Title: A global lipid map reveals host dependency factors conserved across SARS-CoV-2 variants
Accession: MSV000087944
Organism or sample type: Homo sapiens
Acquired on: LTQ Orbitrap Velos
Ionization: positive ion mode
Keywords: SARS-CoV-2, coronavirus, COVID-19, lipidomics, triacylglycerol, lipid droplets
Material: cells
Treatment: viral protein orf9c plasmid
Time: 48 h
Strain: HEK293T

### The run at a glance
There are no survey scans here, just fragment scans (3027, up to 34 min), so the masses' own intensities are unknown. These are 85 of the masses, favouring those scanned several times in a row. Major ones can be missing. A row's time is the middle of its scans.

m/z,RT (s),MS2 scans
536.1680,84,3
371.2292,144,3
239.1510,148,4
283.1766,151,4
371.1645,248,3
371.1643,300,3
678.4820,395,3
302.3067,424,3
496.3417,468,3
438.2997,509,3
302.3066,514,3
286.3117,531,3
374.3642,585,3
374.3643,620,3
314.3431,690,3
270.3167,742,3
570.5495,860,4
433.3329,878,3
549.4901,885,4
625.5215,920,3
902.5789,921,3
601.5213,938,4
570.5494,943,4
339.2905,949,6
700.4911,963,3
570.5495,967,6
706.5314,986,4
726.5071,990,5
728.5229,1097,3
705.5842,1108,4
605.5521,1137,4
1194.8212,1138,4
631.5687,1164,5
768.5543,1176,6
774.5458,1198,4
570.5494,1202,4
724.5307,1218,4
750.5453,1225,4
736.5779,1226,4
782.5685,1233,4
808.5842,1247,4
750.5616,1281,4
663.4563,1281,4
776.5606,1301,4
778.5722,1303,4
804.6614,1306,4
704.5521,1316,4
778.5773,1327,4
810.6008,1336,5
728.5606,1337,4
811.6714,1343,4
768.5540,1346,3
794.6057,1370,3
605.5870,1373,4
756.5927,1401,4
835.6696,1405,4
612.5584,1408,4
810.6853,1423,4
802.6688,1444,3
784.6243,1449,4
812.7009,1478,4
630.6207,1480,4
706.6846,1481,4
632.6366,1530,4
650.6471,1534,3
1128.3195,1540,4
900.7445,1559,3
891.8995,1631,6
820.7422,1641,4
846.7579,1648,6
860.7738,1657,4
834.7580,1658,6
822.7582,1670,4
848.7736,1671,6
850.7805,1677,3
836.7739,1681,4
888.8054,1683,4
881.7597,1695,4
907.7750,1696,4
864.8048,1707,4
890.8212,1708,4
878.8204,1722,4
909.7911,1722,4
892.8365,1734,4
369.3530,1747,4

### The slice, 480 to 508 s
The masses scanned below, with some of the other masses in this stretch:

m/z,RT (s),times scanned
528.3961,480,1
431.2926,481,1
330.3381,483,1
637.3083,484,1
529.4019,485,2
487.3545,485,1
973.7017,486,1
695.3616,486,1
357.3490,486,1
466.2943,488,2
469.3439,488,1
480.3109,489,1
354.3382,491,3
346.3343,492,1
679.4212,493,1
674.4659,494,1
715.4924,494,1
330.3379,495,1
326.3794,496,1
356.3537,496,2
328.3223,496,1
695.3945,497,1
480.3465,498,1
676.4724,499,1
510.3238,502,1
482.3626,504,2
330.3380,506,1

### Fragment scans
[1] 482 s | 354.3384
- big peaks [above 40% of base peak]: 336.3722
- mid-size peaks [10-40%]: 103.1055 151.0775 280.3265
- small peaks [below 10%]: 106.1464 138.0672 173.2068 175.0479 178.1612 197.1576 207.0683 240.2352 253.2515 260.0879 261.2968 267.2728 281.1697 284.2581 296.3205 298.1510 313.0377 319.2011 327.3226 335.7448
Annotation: Ion formula probably C22H44NO2+. This scan alone may not settle the call. Much of the strong signal is not assigned to this ion.

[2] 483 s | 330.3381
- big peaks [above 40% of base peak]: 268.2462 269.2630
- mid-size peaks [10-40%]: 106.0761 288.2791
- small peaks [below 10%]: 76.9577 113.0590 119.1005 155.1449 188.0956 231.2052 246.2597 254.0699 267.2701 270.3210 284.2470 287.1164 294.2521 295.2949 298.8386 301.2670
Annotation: The ion is C20H44NO2+. This scan alone may not settle the call. Much of the strong signal is not assigned to this ion.

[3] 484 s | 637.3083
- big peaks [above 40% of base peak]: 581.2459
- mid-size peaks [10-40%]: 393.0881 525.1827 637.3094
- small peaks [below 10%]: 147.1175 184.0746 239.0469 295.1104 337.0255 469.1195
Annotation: Mass differences fit C4H8 to 581.2459. Tentative formulas, best first: C28H46N4NaO11+ 0.34.

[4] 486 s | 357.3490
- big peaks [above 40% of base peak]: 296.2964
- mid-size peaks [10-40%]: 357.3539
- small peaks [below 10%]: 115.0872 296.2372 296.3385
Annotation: Likely formula C21H44N2O2 ([M+H]+, ion C21H45N2O2+). (p = 0.85).
Fragment ions:
- 296.2964 = C19H38NO+ (loss of C2H7NO)
Possible structures for C21H44N2O2 [M+H]+ (probability):
- 3-(hexadecanoylamino)-N,N-dimethylpropan-1-amine oxide, CCCCCCCCCCCCCCCC(=O)NCCC[N+](C)(C)[O-] (15%)
- N-[3-(2-hydroxyethylamino)propyl]hexadecanamide, CCCCCCCCCCCCCCCC(=O)NCCCNCCO (7%)
- not listed (78%)

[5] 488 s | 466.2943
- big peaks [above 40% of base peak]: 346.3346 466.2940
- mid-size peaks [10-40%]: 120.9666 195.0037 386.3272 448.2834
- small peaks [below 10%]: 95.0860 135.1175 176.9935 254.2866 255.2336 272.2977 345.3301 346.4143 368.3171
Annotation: Mass differences fit H2O to 448.2834, HPO3 to 386.3272.

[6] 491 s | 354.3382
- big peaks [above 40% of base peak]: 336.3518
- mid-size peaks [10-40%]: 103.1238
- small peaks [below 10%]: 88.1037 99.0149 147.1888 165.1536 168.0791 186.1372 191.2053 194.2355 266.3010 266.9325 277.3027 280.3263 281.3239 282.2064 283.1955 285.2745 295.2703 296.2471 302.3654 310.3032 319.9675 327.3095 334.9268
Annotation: Ion formula probably C22H44NO2+. This scan alone may not settle the call. Much of the strong signal is not assigned to this ion.

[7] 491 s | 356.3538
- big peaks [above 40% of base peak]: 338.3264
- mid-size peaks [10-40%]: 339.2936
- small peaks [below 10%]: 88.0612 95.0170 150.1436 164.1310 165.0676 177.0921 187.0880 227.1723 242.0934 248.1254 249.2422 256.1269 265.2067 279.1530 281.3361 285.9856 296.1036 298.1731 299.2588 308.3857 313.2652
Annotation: Ion formula probably C22H46NO2+. Much of the strong signal is not assigned to this ion.

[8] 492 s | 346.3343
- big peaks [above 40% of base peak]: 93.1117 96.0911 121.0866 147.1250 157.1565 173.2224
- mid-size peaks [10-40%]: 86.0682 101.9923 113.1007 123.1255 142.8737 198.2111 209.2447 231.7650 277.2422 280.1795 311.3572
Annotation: By mass alone: 121.0866 C5H13O3+.

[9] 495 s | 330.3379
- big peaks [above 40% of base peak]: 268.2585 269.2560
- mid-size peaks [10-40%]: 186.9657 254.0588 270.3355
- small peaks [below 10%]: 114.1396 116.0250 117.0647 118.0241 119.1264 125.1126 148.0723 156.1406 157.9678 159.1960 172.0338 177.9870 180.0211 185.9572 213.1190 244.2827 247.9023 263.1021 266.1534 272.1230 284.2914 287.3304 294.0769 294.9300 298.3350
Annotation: Ion formula probably C20H44NO2+. Much of the strong signal is not assigned to this ion.

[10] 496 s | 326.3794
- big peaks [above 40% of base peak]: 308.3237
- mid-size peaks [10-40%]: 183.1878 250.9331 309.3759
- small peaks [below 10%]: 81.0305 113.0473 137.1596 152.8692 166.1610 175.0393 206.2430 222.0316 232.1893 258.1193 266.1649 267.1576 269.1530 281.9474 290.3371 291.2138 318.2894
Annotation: Ion formula probably C22H48N+. Much of the strong signal is not assigned to this ion.

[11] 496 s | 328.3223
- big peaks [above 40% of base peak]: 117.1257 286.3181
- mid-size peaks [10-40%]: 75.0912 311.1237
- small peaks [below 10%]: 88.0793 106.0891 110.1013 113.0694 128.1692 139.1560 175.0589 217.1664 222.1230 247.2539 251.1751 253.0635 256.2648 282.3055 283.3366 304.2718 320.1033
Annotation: The ion is C20H42NO2+. Much of the strong signal is not assigned to this ion.

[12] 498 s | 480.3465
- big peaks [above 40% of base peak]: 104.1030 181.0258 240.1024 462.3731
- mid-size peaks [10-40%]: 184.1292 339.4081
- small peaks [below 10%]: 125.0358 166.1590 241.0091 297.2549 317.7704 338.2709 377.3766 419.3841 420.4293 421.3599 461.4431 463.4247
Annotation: The ion is C24H51NO6P+. Much of the strong signal is not assigned to this ion.

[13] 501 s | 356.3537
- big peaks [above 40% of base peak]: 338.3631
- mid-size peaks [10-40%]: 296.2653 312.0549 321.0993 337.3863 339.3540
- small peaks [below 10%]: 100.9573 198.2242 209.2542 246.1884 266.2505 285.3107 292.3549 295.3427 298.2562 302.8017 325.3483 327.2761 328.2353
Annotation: The ion is C22H46NO2+. Much of the strong signal is not assigned to this ion.

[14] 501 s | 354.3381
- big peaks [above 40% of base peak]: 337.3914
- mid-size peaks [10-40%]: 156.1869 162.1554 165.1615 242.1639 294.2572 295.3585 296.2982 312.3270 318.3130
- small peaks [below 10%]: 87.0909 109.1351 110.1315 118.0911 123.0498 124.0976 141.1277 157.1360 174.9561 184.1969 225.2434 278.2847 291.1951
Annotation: Ion formula probably C22H44NO2+. Much of the strong signal is not assigned to this ion.

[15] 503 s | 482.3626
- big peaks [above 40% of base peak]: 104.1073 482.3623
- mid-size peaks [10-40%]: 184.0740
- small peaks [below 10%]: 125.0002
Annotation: Likely the lipid LPC O-16:0 (C24H52NO6P, [M+H]+). (p = 0.84).
Fragment ions:
- 482.3623 = C24H53NO6P+ (precursor)
- 184.0740 = C5H15NO4P+
- 104.1073 = C5H14NO+

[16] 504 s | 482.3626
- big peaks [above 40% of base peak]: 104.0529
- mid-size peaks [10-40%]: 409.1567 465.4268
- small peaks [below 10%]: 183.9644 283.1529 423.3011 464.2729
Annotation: The ion is C24H53NO6P+. This scan alone may not settle the call. Much of the strong signal is not assigned to this ion.

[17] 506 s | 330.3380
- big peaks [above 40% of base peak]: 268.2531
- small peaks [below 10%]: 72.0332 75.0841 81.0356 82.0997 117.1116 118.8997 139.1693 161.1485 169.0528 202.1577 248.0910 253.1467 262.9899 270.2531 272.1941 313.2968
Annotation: The ion is C20H44NO2+. This scan alone may not settle the call. Much of the strong signal is not assigned to this ion.

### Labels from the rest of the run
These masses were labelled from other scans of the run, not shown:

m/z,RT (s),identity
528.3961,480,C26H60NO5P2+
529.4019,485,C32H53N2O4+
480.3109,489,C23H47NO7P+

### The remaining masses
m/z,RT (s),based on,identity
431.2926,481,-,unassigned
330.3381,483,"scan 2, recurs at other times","probably C20H44NO2+ (the spectrum may be mixed) (perhaps background, or a peak's tail)"
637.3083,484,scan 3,unassigned
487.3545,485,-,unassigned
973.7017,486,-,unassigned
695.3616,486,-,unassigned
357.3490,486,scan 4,probably C21H44N2O2 [M+H]+
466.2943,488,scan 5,unassigned
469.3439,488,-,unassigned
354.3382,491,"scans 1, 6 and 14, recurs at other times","tentatively C22H44NO2+ (the spectrum may be mixed) (perhaps background, or a peak's tail)"
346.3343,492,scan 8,unassigned
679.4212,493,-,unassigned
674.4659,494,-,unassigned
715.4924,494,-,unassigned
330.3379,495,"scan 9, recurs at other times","tentatively C20H44NO2+ (the spectrum may be mixed) (perhaps background, or a peak's tail)"
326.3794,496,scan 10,tentatively C22H48N+ (the spectrum may be mixed)
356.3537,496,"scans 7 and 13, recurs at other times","tentatively C22H46NO2+ (the spectrum may be mixed) (perhaps background, or a peak's tail)"
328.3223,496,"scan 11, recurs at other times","probably C20H42NO2+ (the spectrum may be mixed) (perhaps background, or a peak's tail)"
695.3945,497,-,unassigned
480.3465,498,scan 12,probably C24H51NO6P+ (the spectrum may be mixed)
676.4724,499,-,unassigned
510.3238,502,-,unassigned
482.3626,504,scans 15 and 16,"likely LPC O-16:0, C24H52NO6P [M+H]+"
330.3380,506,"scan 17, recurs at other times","probably C20H44NO2+ (the spectrum may be mixed) (perhaps background, or a peak's tail)"